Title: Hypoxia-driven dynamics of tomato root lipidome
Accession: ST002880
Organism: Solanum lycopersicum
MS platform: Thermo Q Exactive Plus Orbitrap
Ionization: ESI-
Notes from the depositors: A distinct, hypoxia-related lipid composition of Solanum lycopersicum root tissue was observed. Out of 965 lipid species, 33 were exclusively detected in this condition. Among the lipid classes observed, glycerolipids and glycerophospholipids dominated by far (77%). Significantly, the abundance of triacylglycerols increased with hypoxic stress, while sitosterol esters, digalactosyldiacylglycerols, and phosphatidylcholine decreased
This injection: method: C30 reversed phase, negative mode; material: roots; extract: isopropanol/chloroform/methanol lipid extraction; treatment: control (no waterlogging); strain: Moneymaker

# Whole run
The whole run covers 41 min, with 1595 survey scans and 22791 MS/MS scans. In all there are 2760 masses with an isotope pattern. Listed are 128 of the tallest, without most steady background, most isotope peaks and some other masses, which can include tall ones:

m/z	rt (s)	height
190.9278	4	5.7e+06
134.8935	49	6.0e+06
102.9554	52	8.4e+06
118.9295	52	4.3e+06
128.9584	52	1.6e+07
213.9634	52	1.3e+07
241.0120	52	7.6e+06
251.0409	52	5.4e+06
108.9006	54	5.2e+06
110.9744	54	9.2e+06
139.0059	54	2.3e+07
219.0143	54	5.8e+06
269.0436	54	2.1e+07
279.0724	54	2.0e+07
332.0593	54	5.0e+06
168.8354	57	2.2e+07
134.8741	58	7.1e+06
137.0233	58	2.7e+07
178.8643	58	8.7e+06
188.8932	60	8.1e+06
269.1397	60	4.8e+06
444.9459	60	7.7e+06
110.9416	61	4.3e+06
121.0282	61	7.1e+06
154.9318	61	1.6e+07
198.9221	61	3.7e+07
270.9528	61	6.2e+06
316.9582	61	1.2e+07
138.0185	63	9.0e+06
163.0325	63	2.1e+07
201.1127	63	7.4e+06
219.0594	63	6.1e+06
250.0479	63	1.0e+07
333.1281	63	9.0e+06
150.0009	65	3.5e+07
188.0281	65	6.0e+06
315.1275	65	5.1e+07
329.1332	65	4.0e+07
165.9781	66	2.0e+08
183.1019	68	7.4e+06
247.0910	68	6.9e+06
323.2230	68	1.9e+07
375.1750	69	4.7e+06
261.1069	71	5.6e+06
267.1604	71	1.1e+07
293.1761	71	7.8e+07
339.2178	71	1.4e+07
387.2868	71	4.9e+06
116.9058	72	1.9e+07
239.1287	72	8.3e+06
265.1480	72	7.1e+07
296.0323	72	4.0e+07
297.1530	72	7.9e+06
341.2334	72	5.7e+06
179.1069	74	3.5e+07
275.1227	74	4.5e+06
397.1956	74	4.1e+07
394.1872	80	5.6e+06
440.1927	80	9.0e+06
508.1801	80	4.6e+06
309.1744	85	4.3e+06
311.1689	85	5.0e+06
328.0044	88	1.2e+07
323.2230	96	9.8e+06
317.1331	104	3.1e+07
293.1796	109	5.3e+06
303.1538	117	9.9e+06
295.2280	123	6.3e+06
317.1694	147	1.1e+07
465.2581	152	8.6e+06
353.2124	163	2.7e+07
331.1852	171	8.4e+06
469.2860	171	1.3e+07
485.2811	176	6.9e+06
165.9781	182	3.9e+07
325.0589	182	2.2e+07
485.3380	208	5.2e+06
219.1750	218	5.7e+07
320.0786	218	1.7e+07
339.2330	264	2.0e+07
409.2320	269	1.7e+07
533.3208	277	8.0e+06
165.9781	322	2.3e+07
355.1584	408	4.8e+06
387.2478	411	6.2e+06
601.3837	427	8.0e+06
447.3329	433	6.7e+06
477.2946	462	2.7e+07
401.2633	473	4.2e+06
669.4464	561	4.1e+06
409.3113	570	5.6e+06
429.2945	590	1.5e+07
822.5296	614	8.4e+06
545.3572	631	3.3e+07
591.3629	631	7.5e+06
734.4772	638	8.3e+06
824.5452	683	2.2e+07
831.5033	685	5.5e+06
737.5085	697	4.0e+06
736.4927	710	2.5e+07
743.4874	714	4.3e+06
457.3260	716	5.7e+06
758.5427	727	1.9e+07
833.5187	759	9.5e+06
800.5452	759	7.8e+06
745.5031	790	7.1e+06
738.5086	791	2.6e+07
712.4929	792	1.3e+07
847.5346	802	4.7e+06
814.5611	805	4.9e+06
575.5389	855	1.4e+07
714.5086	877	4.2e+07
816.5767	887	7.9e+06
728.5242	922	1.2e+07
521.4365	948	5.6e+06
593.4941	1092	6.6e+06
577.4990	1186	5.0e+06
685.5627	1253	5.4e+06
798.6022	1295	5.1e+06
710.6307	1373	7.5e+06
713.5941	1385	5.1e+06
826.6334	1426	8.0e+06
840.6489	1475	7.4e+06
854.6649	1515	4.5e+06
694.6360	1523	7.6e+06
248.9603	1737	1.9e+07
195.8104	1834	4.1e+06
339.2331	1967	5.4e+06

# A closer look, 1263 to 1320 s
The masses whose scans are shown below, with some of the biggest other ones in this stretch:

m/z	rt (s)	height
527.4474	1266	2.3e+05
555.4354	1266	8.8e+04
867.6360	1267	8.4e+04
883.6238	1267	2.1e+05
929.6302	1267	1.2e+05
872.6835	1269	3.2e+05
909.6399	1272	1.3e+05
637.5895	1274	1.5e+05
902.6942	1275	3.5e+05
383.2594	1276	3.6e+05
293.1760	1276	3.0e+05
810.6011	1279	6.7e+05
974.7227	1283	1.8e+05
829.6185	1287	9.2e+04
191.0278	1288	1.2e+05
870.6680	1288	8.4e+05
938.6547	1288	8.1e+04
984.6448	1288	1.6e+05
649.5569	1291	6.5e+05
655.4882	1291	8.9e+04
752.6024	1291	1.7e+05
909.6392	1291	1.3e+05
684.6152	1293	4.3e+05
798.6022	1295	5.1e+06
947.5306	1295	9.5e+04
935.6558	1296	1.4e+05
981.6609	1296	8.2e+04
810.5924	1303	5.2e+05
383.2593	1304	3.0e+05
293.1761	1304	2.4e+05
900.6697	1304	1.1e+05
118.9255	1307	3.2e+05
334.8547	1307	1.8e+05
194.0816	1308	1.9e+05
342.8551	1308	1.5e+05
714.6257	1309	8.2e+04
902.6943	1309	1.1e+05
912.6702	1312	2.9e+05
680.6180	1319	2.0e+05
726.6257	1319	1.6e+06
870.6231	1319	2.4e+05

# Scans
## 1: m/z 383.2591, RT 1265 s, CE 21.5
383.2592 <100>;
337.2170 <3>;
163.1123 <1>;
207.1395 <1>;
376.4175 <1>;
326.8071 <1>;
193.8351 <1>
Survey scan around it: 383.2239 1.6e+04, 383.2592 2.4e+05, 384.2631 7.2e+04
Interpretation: C25H35O3-; most likely C25H36O3 as [M-H]-. No structure assigned.
Fragment ions: m/z 163.1123 C11H15O-; m/z 207.1395 C13H19O2-; m/z 337.2170 C23H29O2-; m/z 383.2592 C25H35O3- (precursor)

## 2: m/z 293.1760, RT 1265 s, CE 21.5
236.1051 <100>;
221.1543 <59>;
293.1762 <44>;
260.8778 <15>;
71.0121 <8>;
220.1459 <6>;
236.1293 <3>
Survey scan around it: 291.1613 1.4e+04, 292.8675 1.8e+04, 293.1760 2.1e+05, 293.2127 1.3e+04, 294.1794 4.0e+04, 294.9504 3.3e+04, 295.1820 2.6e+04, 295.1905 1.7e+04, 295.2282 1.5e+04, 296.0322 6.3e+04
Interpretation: C17H25O4-; most likely C17H26O4 as [M-H]-. No structure assigned.
Fragment ions: m/z 221.1543 C14H21O2-; m/z 236.1051 C13H16O4-•; m/z 293.1762 C17H25O4- (precursor)
Candidates for C17H26O4 [M-H]-, with the chance of each: CC(C)(C)C1=CC(O)(CCC(=O)O)C=C(C(C)(C)C)C1=O 37%; CCOC(=O)C1=CC(O)(C(C)(C)C)C(=O)C(C(C)(C)C)=C1 4%; (3,5-ditert-butyl-4-hydroxyphenyl) 3-hydroxypropanoate, CC(C)(C)c1cc(OC(=O)CCO)cc(C(C)(C)C)c1O 4%; not listed 55%

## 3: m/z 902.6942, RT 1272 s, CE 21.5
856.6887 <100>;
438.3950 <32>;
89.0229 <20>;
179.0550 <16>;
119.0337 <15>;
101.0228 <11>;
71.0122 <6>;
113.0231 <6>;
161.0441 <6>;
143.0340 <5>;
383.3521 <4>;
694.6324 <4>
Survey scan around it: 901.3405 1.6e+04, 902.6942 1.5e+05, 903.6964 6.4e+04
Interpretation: Ion formula C50H96NO12-; adduct and structure open. Class: Sphingolipids.
Fragment ions: m/z 143.0340 C6H7O4-; m/z 383.3521 C24H47O3-; m/z 438.3950 C27H52NO3-; m/z 856.6887 C49H94NO10-

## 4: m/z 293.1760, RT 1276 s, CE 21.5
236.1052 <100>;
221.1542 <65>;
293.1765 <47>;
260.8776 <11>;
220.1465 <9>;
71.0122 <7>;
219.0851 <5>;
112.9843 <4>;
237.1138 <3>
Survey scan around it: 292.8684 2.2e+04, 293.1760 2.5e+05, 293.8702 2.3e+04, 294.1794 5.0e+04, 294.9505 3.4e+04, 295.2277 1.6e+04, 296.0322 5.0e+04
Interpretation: C17H25O4-; most likely C17H26O4 as [M-H]-. No structure assigned.
Fragment ions: m/z 221.1542 C14H21O2-; m/z 236.1052 C13H16O4-•; m/z 293.1765 C17H25O4- (precursor)
Candidates for C17H26O4 [M-H]-, with the chance of each: CC(C)(C)C1=CC(O)(CCC(=O)O)C=C(C(C)(C)C)C1=O 37%; CCOC(=O)C1=CC(O)(C(C)(C)C)C(=O)C(C(C)(C)C)=C1 4%; (3,5-ditert-butyl-4-hydroxyphenyl) 3-hydroxypropanoate, CC(C)(C)c1cc(OC(=O)CCO)cc(C(C)(C)C)c1O 4%; not listed 55%

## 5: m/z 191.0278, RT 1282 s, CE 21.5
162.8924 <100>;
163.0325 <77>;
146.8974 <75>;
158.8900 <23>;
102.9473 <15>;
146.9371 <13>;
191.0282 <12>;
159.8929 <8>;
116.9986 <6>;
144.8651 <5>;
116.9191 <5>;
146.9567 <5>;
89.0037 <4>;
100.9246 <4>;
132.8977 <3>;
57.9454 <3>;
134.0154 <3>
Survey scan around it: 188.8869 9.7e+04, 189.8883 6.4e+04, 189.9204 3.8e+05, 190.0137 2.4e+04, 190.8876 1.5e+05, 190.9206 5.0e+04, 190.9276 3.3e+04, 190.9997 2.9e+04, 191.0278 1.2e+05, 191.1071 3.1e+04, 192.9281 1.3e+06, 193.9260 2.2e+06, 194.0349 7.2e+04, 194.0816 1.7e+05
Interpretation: Reads as inorganic or metal-containing ion. The spectrum may be mixed.

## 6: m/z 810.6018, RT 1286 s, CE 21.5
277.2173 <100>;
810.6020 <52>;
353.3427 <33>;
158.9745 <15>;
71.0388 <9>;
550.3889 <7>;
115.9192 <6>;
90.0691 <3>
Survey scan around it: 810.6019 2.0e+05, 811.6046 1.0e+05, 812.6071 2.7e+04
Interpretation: C46H85NO8P-; most likely C46H86NO8P as [M-H]-. No structure assigned. Class: Glycerophospholipids.
Fragment ions: m/z 277.2173 C18H29O2-; m/z 353.3427 C23H45O2-; m/z 550.3889 C28H57NO7P-; m/z 810.6020 C46H85NO8P- (precursor)

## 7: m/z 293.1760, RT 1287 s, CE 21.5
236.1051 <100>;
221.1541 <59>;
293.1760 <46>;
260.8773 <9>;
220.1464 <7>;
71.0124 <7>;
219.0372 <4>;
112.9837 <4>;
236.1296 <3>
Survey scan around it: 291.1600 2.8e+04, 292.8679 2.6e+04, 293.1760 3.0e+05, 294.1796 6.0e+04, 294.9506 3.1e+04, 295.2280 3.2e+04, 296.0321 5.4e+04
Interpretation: C17H25O4-; most likely C17H26O4 as [M-H]-. No structure assigned.
Fragment ions: m/z 221.1541 C14H21O2-; m/z 236.1051 C13H16O4-•; m/z 293.1760 C17H25O4- (precursor)
Candidates for C17H26O4 [M-H]-, with the chance of each: CC(C)(C)C1=CC(O)(CCC(=O)O)C=C(C(C)(C)C)C1=O 37%; CCOC(=O)C1=CC(O)(C(C)(C)C)C(=O)C(C(C)(C)C)=C1 4%; (3,5-ditert-butyl-4-hydroxyphenyl) 3-hydroxypropanoate, CC(C)(C)c1cc(OC(=O)CCO)cc(C(C)(C)C)c1O 4%; not listed 55%

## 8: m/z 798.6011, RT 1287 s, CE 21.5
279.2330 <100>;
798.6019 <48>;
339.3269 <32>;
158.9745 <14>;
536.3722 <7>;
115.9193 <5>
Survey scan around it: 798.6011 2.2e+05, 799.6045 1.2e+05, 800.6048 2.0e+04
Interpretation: phosphatidylethanolamine; PE 18:2_22:0; C45H86NO8P; [M-H]-.
Fragment ions: m/z 279.2330 C18H31O2-; m/z 339.3269 C22H43O2-; m/z 536.3722 C27H55NO7P-; m/z 798.6019 C45H85NO8P- (precursor)

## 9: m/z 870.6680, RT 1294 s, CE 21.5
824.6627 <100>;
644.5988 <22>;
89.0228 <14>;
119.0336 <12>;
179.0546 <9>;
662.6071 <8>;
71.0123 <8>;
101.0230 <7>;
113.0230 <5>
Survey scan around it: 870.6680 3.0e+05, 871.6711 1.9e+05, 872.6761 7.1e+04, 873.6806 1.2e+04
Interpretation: Ion formula C49H92NO11-; adduct and structure open. Class: Sphingolipids.
Fragment ions: m/z 644.5988 C42H78NO3-; m/z 824.6627 C48H90NO9-

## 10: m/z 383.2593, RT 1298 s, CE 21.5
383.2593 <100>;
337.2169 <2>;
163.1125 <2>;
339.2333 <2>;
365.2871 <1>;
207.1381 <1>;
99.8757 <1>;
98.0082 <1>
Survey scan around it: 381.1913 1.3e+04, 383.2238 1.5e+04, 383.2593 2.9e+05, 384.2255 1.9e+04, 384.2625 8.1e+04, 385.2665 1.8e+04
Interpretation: C25H35O3-; most likely C25H36O3 as [M-H]-. No structure assigned. Class: Benzene and substituted derivatives.
Fragment ions: m/z 163.1125 C11H15O-; m/z 207.1381 C13H19O2-; m/z 337.2169 C23H29O2-; m/z 339.2333 C23H31O2-; m/z 383.2593 C25H35O3- (precursor)

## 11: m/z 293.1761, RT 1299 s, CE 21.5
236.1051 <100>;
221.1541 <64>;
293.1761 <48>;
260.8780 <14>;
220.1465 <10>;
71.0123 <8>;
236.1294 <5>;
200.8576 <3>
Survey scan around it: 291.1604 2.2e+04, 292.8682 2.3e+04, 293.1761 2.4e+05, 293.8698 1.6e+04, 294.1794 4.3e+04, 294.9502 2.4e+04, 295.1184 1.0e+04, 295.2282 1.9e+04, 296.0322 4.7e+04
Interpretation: Ion formula C17H25O4-; adduct and structure open.
Fragment ions: m/z 221.1541 C14H21O2-; m/z 236.1051 C13H16O4-•; m/z 293.1761 C17H25O4- (precursor)

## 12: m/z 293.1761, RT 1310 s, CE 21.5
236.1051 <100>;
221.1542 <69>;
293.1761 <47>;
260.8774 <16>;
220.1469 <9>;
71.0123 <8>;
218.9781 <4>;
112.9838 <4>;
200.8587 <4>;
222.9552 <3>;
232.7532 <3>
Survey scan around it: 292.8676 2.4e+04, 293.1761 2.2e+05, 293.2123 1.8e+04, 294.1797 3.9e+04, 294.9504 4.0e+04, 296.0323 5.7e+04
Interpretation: C17H25O4-; most likely C17H26O4 as [M-H]-. No structure assigned.
Fragment ions: m/z 221.1542 C14H21O2-; m/z 236.1051 C13H16O4-•; m/z 293.1761 C17H25O4- (precursor)
Candidates for C17H26O4 [M-H]-, with the chance of each: CC(C)(C)C1=CC(O)(CCC(=O)O)C=C(C(C)(C)C)C1=O 37%; CCOC(=O)C1=CC(O)(C(C)(C)C)C(=O)C(C(C)(C)C)=C1 4%; (3,5-ditert-butyl-4-hydroxyphenyl) 3-hydroxypropanoate, CC(C)(C)c1cc(OC(=O)CCO)cc(C(C)(C)C)c1O 4%; not listed 55%

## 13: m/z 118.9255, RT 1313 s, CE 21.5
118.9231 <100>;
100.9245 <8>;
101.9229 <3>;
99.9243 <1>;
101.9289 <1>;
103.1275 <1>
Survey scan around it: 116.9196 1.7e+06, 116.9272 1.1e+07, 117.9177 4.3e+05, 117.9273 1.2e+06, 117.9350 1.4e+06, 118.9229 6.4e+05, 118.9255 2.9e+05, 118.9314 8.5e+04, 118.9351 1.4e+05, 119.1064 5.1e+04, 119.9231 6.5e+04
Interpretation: Reads as inorganic or metal-containing ion.

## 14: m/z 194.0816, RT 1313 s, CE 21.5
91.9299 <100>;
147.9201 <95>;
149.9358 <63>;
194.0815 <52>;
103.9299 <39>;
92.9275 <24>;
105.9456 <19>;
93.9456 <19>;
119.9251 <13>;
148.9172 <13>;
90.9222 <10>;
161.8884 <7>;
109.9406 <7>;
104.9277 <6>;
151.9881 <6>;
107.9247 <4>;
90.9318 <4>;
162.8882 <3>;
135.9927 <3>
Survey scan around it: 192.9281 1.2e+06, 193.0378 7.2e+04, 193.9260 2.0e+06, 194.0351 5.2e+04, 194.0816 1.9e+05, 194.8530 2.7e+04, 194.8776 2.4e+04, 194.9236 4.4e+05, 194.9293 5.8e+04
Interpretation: Reads as inorganic or metal-containing ion. The spectrum may be mixed.

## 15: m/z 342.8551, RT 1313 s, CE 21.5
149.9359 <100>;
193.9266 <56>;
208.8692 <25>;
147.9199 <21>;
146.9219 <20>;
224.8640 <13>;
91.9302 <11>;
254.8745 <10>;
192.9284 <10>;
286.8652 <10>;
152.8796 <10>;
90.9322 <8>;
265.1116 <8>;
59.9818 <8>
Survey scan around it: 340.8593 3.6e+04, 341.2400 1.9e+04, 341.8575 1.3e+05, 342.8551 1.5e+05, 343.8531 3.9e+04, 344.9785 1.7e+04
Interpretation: Reads as inorganic or metal-containing ion.

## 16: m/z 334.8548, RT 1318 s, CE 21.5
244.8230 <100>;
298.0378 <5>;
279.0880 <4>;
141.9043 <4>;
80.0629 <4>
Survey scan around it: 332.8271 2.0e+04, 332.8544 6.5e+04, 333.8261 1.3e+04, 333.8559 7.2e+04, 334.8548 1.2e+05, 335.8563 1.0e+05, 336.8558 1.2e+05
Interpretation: Reads as inorganic or metal-containing ion.

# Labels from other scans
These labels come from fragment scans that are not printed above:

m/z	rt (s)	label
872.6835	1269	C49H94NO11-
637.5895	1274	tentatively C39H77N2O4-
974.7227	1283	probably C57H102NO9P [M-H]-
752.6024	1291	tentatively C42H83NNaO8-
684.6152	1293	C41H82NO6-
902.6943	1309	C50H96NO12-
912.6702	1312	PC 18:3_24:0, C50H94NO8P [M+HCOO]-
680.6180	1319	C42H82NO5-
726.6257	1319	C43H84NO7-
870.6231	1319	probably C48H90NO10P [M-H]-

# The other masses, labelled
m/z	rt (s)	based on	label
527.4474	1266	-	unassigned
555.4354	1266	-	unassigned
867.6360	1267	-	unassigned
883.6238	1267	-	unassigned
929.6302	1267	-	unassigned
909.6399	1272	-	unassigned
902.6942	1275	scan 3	C50H96NO12-
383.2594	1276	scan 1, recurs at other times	probably C25H36O3 [M-H]- (perhaps background, or a peak's tail)
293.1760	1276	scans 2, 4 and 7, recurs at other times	probably C17H26O4 [M-H]- (perhaps background, or a peak's tail)
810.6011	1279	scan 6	probably C46H86NO8P [M-H]-
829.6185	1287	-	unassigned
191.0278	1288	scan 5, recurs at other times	probably an inorganic or metal-containing ion (perhaps background, or a peak's tail)
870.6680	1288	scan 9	C49H92NO11-
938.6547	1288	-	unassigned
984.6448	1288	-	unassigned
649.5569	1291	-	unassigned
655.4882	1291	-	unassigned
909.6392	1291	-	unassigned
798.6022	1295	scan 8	PE 18:2_22:0, C45H86NO8P [M-H]-
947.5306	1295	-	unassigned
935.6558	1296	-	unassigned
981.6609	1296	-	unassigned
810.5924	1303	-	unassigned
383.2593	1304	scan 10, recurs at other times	probably C25H36O3 [M-H]- (perhaps background, or a peak's tail)
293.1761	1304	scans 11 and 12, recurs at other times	probably C17H26O4 [M-H]- (perhaps background, or a peak's tail)
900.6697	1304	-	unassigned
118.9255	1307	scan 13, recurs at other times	probably an inorganic or metal-containing ion (perhaps background, or a peak's tail)
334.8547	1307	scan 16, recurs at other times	probably an inorganic or metal-containing ion (perhaps background, or a peak's tail)
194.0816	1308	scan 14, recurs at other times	probably an inorganic or metal-containing ion (perhaps background, or a peak's tail)
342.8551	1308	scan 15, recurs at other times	probably an inorganic or metal-containing ion (perhaps background, or a peak's tail)
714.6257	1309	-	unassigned